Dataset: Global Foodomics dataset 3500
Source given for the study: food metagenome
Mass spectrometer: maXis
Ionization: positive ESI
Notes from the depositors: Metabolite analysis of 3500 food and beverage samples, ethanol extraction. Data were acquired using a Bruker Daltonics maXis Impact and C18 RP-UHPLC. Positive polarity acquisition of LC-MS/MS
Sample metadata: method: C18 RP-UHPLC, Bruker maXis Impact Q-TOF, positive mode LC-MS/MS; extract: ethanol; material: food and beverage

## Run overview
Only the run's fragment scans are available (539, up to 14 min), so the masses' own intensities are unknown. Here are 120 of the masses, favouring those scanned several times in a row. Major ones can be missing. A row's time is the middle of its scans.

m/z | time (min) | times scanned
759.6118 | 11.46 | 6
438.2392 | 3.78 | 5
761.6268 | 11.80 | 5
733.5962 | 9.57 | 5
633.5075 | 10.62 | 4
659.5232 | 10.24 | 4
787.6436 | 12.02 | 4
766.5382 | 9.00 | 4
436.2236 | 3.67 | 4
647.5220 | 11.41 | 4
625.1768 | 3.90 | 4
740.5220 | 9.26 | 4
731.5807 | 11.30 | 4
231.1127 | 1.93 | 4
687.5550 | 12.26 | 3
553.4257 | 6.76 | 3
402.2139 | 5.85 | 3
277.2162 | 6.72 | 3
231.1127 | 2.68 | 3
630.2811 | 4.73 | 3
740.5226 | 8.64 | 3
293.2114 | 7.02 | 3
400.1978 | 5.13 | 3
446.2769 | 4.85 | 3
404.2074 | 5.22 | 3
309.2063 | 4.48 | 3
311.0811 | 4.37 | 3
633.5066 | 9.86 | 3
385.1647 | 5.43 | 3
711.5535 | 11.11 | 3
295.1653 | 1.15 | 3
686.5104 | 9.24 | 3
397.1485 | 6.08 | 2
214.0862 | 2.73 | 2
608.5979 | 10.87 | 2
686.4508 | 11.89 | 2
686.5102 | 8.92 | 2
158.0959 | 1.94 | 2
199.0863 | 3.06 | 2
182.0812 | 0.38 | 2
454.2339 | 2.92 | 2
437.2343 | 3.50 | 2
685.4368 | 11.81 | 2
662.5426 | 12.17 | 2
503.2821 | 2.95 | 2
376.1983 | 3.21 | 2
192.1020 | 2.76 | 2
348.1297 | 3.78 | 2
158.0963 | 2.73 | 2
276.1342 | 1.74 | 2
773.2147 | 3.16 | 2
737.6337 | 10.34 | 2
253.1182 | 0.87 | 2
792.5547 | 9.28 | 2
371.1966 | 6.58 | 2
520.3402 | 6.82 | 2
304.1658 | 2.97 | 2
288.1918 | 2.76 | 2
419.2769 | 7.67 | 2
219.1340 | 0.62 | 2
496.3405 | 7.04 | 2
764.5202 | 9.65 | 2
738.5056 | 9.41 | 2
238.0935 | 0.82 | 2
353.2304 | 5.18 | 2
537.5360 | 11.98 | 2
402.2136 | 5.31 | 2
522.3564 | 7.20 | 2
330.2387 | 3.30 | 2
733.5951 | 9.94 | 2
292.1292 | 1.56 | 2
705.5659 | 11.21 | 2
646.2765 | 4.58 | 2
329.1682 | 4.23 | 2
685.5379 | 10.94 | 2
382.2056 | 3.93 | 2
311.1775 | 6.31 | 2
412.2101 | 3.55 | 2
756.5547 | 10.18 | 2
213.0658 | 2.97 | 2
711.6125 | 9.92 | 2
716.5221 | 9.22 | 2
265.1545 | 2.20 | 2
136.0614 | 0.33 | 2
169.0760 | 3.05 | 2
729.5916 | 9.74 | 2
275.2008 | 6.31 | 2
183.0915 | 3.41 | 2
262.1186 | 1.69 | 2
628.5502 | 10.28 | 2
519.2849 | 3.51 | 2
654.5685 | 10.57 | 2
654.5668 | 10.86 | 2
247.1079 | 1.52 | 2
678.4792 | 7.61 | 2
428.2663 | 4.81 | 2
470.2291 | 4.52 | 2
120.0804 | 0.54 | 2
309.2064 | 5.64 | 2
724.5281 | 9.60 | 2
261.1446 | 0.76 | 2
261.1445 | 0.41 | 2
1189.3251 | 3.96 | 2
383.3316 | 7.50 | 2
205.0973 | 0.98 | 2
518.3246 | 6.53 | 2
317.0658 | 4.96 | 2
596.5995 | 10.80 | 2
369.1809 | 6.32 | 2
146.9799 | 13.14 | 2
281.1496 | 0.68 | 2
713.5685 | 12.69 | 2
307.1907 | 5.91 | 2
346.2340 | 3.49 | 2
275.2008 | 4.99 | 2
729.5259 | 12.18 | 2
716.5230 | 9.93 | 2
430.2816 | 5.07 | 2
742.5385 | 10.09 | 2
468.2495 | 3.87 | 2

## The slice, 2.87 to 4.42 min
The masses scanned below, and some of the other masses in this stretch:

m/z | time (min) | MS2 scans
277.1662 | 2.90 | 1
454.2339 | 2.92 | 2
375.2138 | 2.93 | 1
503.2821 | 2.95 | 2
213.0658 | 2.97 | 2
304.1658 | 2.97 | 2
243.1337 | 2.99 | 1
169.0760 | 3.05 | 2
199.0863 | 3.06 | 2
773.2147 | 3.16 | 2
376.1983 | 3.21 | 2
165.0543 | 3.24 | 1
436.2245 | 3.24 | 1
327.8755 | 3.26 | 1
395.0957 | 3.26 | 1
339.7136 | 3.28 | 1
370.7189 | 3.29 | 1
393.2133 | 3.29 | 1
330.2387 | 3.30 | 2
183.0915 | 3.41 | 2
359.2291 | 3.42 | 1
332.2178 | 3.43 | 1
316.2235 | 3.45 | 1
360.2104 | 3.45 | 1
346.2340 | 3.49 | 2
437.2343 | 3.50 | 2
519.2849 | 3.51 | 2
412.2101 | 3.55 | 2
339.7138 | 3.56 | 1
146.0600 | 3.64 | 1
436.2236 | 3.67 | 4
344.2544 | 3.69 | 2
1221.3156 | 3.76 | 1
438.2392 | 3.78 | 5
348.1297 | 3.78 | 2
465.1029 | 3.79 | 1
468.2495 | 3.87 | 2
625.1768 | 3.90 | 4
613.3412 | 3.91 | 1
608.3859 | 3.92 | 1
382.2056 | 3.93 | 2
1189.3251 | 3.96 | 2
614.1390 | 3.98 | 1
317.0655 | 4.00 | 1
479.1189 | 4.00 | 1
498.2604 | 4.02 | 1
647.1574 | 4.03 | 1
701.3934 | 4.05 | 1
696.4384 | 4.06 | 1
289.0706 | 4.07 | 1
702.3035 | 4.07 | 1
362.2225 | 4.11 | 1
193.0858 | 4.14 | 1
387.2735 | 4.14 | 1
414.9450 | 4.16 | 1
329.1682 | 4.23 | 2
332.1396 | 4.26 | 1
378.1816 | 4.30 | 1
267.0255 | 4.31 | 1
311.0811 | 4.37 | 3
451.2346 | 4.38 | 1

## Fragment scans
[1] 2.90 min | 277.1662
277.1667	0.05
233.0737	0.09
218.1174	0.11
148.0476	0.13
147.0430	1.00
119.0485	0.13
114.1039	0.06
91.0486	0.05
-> C14H20N4O2, seen as [M+H]+. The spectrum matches Coumaroyl agmatine, NC(N)=NCCCCNC(=O)C=Cc1ccc(O)cc1 (MSI level 2).
Annotated peaks: 119.0485 C8H7O+ from *C=Cc1ccc(O)cc1; 147.0430 C9H7O2+ coumaroyl acylium; 218.1174 C13H16NO2+ from *CCCCNC(=O)C=Cc1ccc(O)cc1; 277.1667 precursor

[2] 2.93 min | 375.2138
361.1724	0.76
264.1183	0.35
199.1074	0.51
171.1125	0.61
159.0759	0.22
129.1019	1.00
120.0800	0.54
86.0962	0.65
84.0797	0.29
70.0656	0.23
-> Low-mass fragments fit 171.1125 C8H15N2O2+, 159.0759 C6H11N2O3+, 129.1019 C6H13N2O+, 120.0800 C8H10N+, 86.0962 C5H12N+, 70.0656 C4H8N+. Often a marker: 120.0800 (phenylalanine immonium), 86.0962 (leucine or isoleucine immonium), 70.0656 (proline immonium); isomers are possible.

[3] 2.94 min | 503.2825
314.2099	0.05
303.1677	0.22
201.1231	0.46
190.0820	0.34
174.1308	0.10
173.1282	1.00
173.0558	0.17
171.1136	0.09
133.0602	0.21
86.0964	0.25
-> C21H39N6O8+; most likely C21H38N6O8 as [M+H]+. No structure assigned.
Annotated peaks: 86.0964 C5H12N+; 133.0602 C4H9N2O3+; 173.1282 C8H17N2O2+; 190.0820 C6H12N3O4+; 201.1231 C9H17N2O3+

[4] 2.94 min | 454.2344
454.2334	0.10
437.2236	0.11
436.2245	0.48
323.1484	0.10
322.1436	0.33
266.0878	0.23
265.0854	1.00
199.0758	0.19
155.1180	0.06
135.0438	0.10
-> Ion formula C25H32N3O5+; adduct and structure open.
Annotated peaks: 135.0438 C8H7O2+; 155.1180 C8H15N2O+; 199.0758 C13H11O2+; 265.0854 C17H13O3+; 322.1436 C20H20NO3+; 454.2334 precursor

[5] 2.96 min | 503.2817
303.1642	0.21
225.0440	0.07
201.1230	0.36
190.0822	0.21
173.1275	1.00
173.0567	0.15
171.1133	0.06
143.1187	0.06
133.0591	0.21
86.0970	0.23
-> C21H39N6O8+; most likely C21H38N6O8 as [M+H]+. No structure assigned.
Annotated peaks: 86.0970 C5H12N+; 171.1133 C8H15N2O2+; 173.0567 C7H5N6+; 173.1275 C8H17N2O2+; 190.0822 C6H12N3O4+; 201.1230 C9H17N2O3+; 303.1642 C12H23N4O5+

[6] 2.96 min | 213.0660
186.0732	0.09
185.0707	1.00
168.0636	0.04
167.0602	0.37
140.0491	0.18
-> C12H9N2O2+; most likely C12H8N2O2 as [M+H]+. No structure assigned.
Annotated peaks: 140.0491 C10H6N+ (loss of C2H3NO2); 167.0602 C11H7N2+ (loss of CH2O2); 185.0707 C11H9N2O+ (loss of CO)
Possible structures for C12H8N2O2 [M+H]+ (probability): 0.24 9H-pyrido[3,4-b]indole-3-carboxylic acid, O=C(O)c1cc2c(cn1)[nH]c1ccccc12; 0.05 1,6-Phenazinediol, O=c1cccc2[nH]c3c(O)cccc3nc1-2; 0.71 not listed

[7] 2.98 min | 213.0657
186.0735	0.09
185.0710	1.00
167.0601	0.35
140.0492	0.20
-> C12H9N2O2+; most likely C12H8N2O2 as [M+H]+. No structure assigned.
Annotated peaks: 140.0492 C10H6N+ (loss of C2H3NO2); 167.0601 C11H7N2+ (loss of CH2O2); 185.0710 C11H9N2O+ (loss of CO)
Possible structures for C12H8N2O2 [M+H]+ (probability): 0.24 9H-pyrido[3,4-b]indole-3-carboxylic acid, O=C(O)c1cc2c(cn1)[nH]c1ccccc12; 0.05 1,6-Phenazinediol, O=c1cccc2[nH]c3c(O)cccc3nc1-2; 0.71 not listed

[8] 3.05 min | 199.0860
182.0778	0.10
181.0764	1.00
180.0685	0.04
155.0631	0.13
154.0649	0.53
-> C12H11N2O+; most likely C12H10N2O as [M+H]+. No structure assigned.
Annotated peaks: 154.0649 C11H8N+ (loss of CH3NO); 181.0764 C12H9N2+ (loss of H2O)
Possible structures for C12H10N2O [M+H]+ (probability): 0.19 OCc1nccc2c1[nH]c1ccccc12; 0.12 9H-pyrido[3,4-b]indol-3-ylmethanol, OCc1cc2c(cn1)[nH]c1ccccc12; 0.69 not listed

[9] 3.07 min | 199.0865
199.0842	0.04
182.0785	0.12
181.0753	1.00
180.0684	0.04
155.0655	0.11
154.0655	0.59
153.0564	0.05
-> C12H11N2O+; most likely C12H10N2O as [M+H]+. No structure assigned.
Annotated peaks: 154.0655 C11H8N+ (loss of CH3NO); 181.0753 C12H9N2+ (loss of H2O); 199.0842 precursor
Possible structures for C12H10N2O [M+H]+ (probability): 0.19 OCc1nccc2c1[nH]c1ccccc12; 0.12 9H-pyrido[3,4-b]indol-3-ylmethanol, OCc1cc2c(cn1)[nH]c1ccccc12; 0.69 not listed

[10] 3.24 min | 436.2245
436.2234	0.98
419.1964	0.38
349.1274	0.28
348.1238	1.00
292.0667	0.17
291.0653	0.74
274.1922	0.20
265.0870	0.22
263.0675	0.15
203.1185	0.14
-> C25H30N3O4+; most likely C25H29N3O4 as [M+H]+. No structure assigned.
Annotated peaks: 263.0675 C15H9N3O2+•; 274.1922 C18H26O2+•; 291.0653 C18H11O4+; 348.1238 C21H18NO4+ (loss of C4H12N2); 419.1964 C25H27N2O4+ (loss of NH3); 436.2234 precursor
Possible structures for C25H29N3O4 [M+H]+ (probability): 0.28 Cadabicine, O=C1C=Cc2ccc(O)c(c2)Oc2ccc(cc2)C=CC(=O)NCCCNCCCCN1; 0.08 O=C1C=Cc2ccc(cc2)Oc2cc(ccc2O)C=CC(=O)NCCCNCCCCN1 (in silico); 0.64 not listed

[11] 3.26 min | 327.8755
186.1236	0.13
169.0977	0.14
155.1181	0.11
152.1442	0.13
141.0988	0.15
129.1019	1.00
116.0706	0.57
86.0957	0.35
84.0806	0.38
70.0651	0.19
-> Low-mass fragments fit 116.0706 C5H10NO2+, 86.0957 C5H12N+, 84.0806 C5H10N+, 70.0651 C4H8N+. Often a marker: 86.0957 (leucine or isoleucine immonium), 84.0806 (lysine or pipecolate immonium), 70.0651 (proline immonium); isomers are possible.

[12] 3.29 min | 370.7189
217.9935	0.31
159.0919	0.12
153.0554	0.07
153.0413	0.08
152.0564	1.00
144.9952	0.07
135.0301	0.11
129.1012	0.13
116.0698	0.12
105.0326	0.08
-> Low-mass fragments fit 159.0919 C10H11N2+, 116.0698 C5H10NO2+.

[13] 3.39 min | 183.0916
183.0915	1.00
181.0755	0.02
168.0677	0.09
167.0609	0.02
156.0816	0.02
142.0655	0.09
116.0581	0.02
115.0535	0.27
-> Ion formula C12H11N2+; adduct and structure open. Class: Harmala alkaloids.
Annotated peaks: 115.0535 C9H7+ (loss of C3H4N2); 142.0655 C10H8N+ (loss of C2H3N); 167.0609 C11H7N2+ (loss of CH4); 168.0677 C11H8N2+•; 183.0915 precursor

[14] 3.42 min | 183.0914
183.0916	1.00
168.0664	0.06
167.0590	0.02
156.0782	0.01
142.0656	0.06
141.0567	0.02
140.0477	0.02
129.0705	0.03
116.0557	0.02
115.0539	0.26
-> Best structure, with high confidence: Harman, Cc1nccc2c1[nH]c1ccccc12 (C12H10N2, [M+H]+). Class: Harmala alkaloids.
Annotated peaks: 115.0539 C9H7+ (loss of C3H4N2); 129.0705 C10H9+ (loss of C2H2N2); 142.0656 C10H8N+ (loss of C2H3N); 183.0916 precursor
Possible structures for C12H10N2 [M+H]+ (probability): 0.92 Harman, Cc1nccc2c1[nH]c1ccccc12; 0.08 not listed

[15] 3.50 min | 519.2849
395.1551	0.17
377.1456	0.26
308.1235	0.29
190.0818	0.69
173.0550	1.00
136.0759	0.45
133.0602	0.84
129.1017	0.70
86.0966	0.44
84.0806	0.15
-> Low-mass fragments fit 173.0550 C6H9N2O4+, 136.0759 C8H10NO+, 129.1017 C6H13N2O+, 86.0966 C5H12N+, 84.0806 C5H10N+. Often a marker: 136.0759 (tyrosine immonium), 86.0966 (leucine or isoleucine immonium), 84.0806 (lysine or pipecolate immonium); isomers are possible.

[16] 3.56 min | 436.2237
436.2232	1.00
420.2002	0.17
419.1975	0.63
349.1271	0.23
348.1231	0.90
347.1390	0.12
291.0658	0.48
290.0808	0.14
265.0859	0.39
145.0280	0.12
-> C25H30N3O4+; most likely C25H29N3O4 as [M+H]+. No structure assigned.
Annotated peaks: 145.0280 C9H5O2+; 265.0859 C17H13O3+; 290.0808 C18H12NO3+; 291.0658 C18H11O4+; 347.1390 C21H19N2O3+ (loss of C4H11NO); 348.1231 C21H18NO4+ (loss of C4H12N2); 436.2232 precursor
Possible structures for C25H29N3O4 [M+H]+ (probability): 0.28 Cadabicine, O=C1C=Cc2ccc(O)c(c2)Oc2ccc(cc2)C=CC(=O)NCCCNCCCCN1; 0.08 O=C1C=Cc2ccc(cc2)Oc2cc(ccc2O)C=CC(=O)NCCCNCCCCN1 (in silico); 0.64 not listed

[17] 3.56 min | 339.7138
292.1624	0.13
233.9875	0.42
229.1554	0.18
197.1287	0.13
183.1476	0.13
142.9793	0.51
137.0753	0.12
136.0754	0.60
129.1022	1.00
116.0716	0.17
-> Low-mass fragments fit 136.0754 C8H10NO+, 129.1022 C6H13N2O+. Often a marker: 136.0754 (tyrosine immonium); isomers are possible.

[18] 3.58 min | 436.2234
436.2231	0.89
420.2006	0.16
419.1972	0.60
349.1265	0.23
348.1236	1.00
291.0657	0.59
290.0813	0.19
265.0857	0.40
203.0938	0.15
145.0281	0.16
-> C25H30N3O4+; most likely C25H29N3O4 as [M+H]+. No structure assigned.
Annotated peaks: 145.0281 C9H5O2+; 203.0938 C12H13NO2+•; 265.0857 C17H13O3+; 290.0813 C18H12NO3+; 291.0657 C18H11O4+; 348.1236 C21H18NO4+ (loss of C4H12N2); 419.1972 C25H27N2O4+ (loss of NH3); 436.2231 precursor
Possible structures for C25H29N3O4 [M+H]+ (probability): 0.28 Cadabicine, O=C1C=Cc2ccc(O)c(c2)Oc2ccc(cc2)C=CC(=O)NCCCNCCCCN1; 0.08 O=C1C=Cc2ccc(cc2)Oc2cc(ccc2O)C=CC(=O)NCCCNCCCCN1 (in silico); 0.64 not listed

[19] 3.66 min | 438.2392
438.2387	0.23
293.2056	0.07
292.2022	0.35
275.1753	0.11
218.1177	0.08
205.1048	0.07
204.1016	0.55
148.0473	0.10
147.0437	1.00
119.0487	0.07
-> Formula C25H31N3O4, ion [M+H]+. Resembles Dicoumaroyl Spermidine (O=C(C=Cc1ccc(O)cc1)NCCCCNCCCNC(=O)C=Cc1ccc(O)cc1) but not peak for peak; possibly an isomer.
Annotated peaks: 119.0487 C8H7O+; 147.0437 C9H7O2+; 204.1016 C12H14NO2+; 275.1753 C16H23N2O2+; 292.2022 C16H26N3O2+; 438.2387 precursor

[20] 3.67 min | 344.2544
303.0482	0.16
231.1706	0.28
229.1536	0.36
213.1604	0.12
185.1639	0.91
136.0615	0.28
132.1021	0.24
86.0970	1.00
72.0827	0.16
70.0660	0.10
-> C17H34N3O4+; most likely C17H33N3O4 as [M+H]+. No structure assigned.
Annotated peaks: 70.0660 C4H8N+; 86.0970 C5H12N+; 132.1021 C6H14NO2+; 185.1639 C10H21N2O+; 229.1536 C11H21N2O3+; 231.1706 C11H23N2O3+

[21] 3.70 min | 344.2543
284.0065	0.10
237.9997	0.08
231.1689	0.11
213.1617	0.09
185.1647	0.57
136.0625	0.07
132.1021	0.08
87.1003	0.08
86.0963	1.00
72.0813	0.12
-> C17H34N3O4+; most likely C17H33N3O4 as [M+H]+. No structure assigned.
Annotated peaks: 72.0813 C4H10N+; 86.0963 C5H12N+; 132.1021 C6H14NO2+; 185.1647 C10H21N2O+; 231.1689 C11H23N2O3+

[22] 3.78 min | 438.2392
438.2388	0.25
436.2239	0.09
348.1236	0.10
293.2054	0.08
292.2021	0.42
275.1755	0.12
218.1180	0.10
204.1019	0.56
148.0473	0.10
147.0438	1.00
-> C25H31N3O4, [M+H]+: Dicoumaroyl Spermidine or an isomer (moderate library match). O=C(C=Cc1ccc(O)cc1)NCCCCNCCCNC(=O)C=Cc1ccc(O)cc1.
Annotated peaks: 147.0438 C9H7O2+; 204.1019 C12H14NO2+; 275.1755 C16H23N2O2+; 292.2021 C16H26N3O2+; 438.2388 precursor

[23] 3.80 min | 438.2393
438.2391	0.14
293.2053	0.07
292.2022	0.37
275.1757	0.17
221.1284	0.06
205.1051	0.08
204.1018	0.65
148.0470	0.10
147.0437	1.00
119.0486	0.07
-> Putatively Dicoumaroyl Spermidine (C25H31N3O4, [M+H]+): O=C(C=Cc1ccc(O)cc1)NCCCCNCCCNC(=O)C=Cc1ccc(O)cc1.
Annotated peaks: 119.0486 C8H7O+ from *C=Cc1ccc(O)cc1; 147.0437 C9H7O2+ coumaroyl acylium; 204.1018 C12H14NO2+ from *CCCNC(=O)C=Cc1ccc(O)cc1; 221.1284 C12H17N2O2+ from *NCCCNC(=O)C=Cc1ccc(O)cc1; 275.1757 C16H23N2O2+; 292.2022 C16H26N3O2+; 438.2391 precursor

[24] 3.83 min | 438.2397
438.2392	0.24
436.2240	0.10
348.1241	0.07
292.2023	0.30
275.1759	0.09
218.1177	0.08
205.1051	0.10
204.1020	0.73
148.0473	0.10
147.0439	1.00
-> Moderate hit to Dicoumaroyl Spermidine, O=C(C=Cc1ccc(O)cc1)NCCCCNCCCNC(=O)C=Cc1ccc(O)cc1; C25H31N3O4 as [M+H]+. The formula is firmer than the structure.
Annotated peaks: 147.0439 C9H7O2+; 204.1020 C12H14NO2+; 275.1759 C16H23N2O2+; 438.2392 precursor

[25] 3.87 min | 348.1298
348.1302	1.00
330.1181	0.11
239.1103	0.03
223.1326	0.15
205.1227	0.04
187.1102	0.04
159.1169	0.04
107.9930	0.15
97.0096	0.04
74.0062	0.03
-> Losses from the precursor: H2O to 330.1181. Ranked ion formulas (unconfirmed): C15H26NO4S2+ 0.31.

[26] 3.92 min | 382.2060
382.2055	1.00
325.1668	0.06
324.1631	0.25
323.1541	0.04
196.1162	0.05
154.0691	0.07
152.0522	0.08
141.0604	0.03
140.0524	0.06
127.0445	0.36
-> Ranked ion formulas (unconfirmed): C20H32NO4S+ 0.18.

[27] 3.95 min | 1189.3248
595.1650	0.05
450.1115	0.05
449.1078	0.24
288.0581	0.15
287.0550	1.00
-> Ion formula C54H61O30+; adduct and structure open.
Annotated peaks: 287.0550 C15H11O6+; 449.1078 C21H21O11+
Possible structures for C27H30O15 [2M+H]+ (probability): 0.18 kaempferol-3-O-rutinoside, CC1OC(OCC2OC(Oc3c(-c4ccc(O)cc4)oc4cc(O)cc(O)c4c3=O)C(O)C(O)C2O)C(O)C(O)C1O; 0.05 Kaempferol-7-O-neohesperidoside, CC1OC(OC2C(Oc3c(-c4ccc(O)cc4)oc4cc(O)cc(O)c4c3=O)OC(CO)C(O)C2O)C(O)C(O)C1O; 0.04 kaempferol 3-O-rhamnoside-7-O-glucoside, CC1OC(Oc2c(-c3ccc(O)cc3)oc3cc(OC4OC(CO)C(O)C(O)C4O)cc(O)c3c2=O)C(O)C(O)C1O; 0.04 Kaempferol 7-O-rutinoside, CC1OC(OCC2OC(Oc3cc(O)c4c(=O)c(O)c(-c5ccc(O)cc5)oc4c3)C(O)C(O)C2O)C(O)C(O)C1O; 0.03 Kaempferol-3-O-glucoside-3''-rhamnoside, CC1OC(OC2C(O)C(CO)OC(Oc3c(-c4ccc(O)cc4)oc4cc(O)cc(O)c4c3=O)C2O)C(O)C(O)C1O; 0.66 not listed

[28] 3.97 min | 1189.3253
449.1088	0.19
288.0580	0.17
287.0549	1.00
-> Ion formula C54H61O30+; adduct and structure open.
Annotated peaks: 287.0549 C15H11O6+; 449.1088 C21H21O11+
Possible structures for C27H30O15 [2M+H]+ (probability): 0.18 kaempferol-3-O-rutinoside, CC1OC(OCC2OC(Oc3c(-c4ccc(O)cc4)oc4cc(O)cc(O)c4c3=O)C(O)C(O)C2O)C(O)C(O)C1O; 0.05 Kaempferol-7-O-neohesperidoside, CC1OC(OC2C(Oc3c(-c4ccc(O)cc4)oc4cc(O)cc(O)c4c3=O)OC(CO)C(O)C2O)C(O)C(O)C1O; 0.04 kaempferol 3-O-rhamnoside-7-O-glucoside, CC1OC(Oc2c(-c3ccc(O)cc3)oc3cc(OC4OC(CO)C(O)C(O)C4O)cc(O)c3c2=O)C(O)C(O)C1O; 0.04 Kaempferol 7-O-rutinoside, CC1OC(OCC2OC(Oc3cc(O)c4c(=O)c(O)c(-c5ccc(O)cc5)oc4c3)C(O)C(O)C2O)C(O)C(O)C1O; 0.03 Kaempferol-3-O-glucoside-3''-rhamnoside, CC1OC(OC2C(O)C(CO)OC(Oc3c(-c4ccc(O)cc4)oc4cc(O)cc(O)c4c3=O)C2O)C(O)C(O)C1O; 0.66 not listed

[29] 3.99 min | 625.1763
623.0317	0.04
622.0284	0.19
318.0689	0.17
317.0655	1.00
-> Putatively isorhamnetin-3-O-rutinoside (C28H32O16, [M+H]+): COc1cc(-c2oc3cc(O)cc(O)c3c(=O)c2OC2OC(COC3OC(C)C(O)C(O)C3O)C(O)C(O)C2O)ccc1O The spectrum does not separate it from Isorhamnetin 3-O-neohesperidoside (COc1cc(-c2oc3cc(O)cc(O)c3c(=O)c2OC2OC(CO)C(O)C(O)C2OC2OC(C)C(O)C(O)C2O)ccc1O).
Annotated peaks: 317.0655 C16H13O7+

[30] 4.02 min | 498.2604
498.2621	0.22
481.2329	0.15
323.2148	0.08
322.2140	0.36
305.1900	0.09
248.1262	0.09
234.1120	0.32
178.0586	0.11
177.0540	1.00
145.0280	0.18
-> Ion formula C27H36N3O6+; adduct and structure open. Class: Phenols.
Annotated peaks: 145.0280 C9H5O2+; 177.0540 C10H9O3+; 234.1120 C13H16NO3+; 305.1900 C22H25O+; 322.2140 C19H30O4+•; 481.2329 C27H33N2O6+ (loss of NH3); 498.2621 precursor

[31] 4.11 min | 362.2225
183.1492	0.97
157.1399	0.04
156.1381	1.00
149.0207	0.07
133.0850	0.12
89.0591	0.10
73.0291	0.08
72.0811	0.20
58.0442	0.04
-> Ranked ion formulas (unconfirmed): C23H28N3O+ 0.86. If right, neutral C23H27N3O, [M+H]+. Under C23H28N3O+: fragment formulas: 183.1492 C10H19N2O+, 156.1381 C9H18NO+, 72.0811 C4H10N+.

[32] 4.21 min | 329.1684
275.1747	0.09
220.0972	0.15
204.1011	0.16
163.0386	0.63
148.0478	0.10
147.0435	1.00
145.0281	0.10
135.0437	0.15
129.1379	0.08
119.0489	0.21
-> Low-mass fragments fit 129.1379 C7H17N2+.

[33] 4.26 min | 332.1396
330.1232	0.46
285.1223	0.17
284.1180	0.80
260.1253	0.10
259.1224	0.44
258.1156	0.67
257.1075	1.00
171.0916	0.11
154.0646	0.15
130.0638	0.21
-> Tentatively O=C(O)C1Cc2c([nH]c3ccccc23)C(c2c[nH]c3ccccc23)N1 (C20H17N3O2, [M+H]+).
Annotated peaks: 154.0646 C11H8N+; 171.0916 C11H11N2+; 257.1075 C18H13N2+ (loss of C2H5NO2); 258.1156 C18H14N2+•; 259.1224 C18H15N2+ (loss of C2H3NO2); 284.1180 C19H14N3+ (loss of CH4O2)
Possible structures for C20H17N3O2 [M+H]+ (probability): 0.57 O=C(O)C1Cc2c([nH]c3ccccc23)C(c2c[nH]c3ccccc23)N1; 0.43 not listed

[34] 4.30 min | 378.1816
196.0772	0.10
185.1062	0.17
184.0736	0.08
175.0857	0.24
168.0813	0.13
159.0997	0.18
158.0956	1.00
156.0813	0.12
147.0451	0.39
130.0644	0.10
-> C22H24N3O3+; most likely C22H23N3O3 as [M+H]+. No structure assigned.
Annotated peaks: 130.0644 C9H8N+; 156.0813 C11H10N+; 158.0956 C11H12N+; 168.0813 C12H10N+; 175.0857 C10H11N2O+; 185.1062 C12H13N2+
Possible structures for C22H23N3O3 [M+H]+ (probability): 0.18 CC1NC(C(=O)NC(Cc2ccccc2)C(=O)O)Cc2c1[nH]c1ccccc21 (in silico); 0.82 not listed

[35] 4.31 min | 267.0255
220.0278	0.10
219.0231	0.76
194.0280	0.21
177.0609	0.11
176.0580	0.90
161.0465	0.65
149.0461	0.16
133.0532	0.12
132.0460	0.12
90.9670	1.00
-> C11H11N2O2S2+; most likely C11H10N2O2S2 as [M+H]+. No structure assigned.
Annotated peaks: 90.9670 C2H3S2+; 149.0461 C8H7NO2+•; 161.0465 C9H7NO2+•; 176.0580 C9H8N2O2+•

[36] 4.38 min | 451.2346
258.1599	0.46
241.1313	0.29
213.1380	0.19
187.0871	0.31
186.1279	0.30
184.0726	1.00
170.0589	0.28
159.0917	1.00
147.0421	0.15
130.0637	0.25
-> Low-mass fragments fit 159.0917 C10H11N2+. Often a marker: 159.0917 (tryptophan immonium); isomers are possible.

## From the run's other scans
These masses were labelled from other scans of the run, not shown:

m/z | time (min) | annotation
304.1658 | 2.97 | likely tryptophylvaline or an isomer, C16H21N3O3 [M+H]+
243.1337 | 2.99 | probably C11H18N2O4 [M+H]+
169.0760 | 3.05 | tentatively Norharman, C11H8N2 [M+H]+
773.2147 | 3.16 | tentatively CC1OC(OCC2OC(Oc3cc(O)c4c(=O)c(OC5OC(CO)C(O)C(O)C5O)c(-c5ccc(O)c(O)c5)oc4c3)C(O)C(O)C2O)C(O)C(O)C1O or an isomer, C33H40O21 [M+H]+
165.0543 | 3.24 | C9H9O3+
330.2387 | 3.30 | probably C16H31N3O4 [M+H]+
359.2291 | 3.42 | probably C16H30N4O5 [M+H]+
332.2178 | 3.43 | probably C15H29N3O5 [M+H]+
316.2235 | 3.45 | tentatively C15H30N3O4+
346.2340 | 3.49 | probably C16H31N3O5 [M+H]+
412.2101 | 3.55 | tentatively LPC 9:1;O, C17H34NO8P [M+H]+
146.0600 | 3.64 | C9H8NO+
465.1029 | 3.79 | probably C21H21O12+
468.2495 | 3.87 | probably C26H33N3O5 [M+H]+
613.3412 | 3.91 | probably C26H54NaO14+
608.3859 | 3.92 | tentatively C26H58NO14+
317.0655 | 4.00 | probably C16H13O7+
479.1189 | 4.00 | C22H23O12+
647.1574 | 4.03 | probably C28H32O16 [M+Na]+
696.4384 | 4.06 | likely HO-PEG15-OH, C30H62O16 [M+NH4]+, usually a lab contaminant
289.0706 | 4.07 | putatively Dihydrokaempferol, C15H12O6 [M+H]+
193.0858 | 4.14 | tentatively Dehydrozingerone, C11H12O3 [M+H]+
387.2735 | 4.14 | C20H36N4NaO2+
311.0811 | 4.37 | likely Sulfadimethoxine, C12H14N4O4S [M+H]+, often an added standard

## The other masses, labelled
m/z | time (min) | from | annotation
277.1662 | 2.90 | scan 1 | putatively Coumaroyl agmatine, C14H20N4O2 [M+H]+
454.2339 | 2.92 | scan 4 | C25H32N3O5+
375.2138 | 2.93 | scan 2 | not assigned
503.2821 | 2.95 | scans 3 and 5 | probably C21H38N6O8 [M+H]+
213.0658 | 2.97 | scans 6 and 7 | probably C12H8N2O2 [M+H]+
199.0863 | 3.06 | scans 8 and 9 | probably C12H10N2O [M+H]+
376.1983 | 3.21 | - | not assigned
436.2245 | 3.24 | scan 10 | probably C25H29N3O4 [M+H]+
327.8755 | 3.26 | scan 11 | not assigned
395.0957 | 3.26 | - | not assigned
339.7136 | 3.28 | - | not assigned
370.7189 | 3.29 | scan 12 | not assigned
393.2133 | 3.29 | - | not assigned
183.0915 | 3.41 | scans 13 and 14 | Harman, C12H10N2 [M+H]+
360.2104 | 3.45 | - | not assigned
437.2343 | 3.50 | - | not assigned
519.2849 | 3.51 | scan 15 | not assigned
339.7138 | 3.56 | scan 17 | not assigned
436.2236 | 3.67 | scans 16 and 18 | probably C25H29N3O4 [M+H]+
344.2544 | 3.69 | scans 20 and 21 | probably C17H33N3O4 [M+H]+
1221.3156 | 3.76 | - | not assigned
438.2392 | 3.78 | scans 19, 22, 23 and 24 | putatively Dicoumaroyl Spermidine, C25H31N3O4 [M+H]+
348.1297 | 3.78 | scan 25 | not assigned
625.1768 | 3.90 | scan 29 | putatively isorhamnetin-3-O-rutinoside or an isomer, C28H32O16 [M+H]+
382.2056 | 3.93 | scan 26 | not assigned
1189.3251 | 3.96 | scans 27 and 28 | C54H61O30+
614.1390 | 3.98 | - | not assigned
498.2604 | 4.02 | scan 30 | C27H36N3O6+
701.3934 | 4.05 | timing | probably [M+Na]+ of the molecule that gives 696.4384 (likely HO-PEG15-OH), usually a lab contaminant
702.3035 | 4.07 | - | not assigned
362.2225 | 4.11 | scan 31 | not assigned
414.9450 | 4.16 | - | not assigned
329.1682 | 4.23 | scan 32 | not assigned
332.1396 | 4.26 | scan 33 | tentatively O=C(O)C1Cc2c([nH]c3ccccc23)C(c2c[nH]c3ccccc23)N1, C20H17N3O2 [M+H]+
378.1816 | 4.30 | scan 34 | probably C22H23N3O3 [M+H]+
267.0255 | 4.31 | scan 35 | probably C11H10N2O2S2 [M+H]+
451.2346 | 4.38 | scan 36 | not assigned

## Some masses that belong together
- At 4.06 min, 2 masses probably come from one molecule, likely HO-PEG15-OH (C30H62O16), usually a lab contaminant: 696.4384 [M+NH4]+ and 701.3934 [M+Na]+.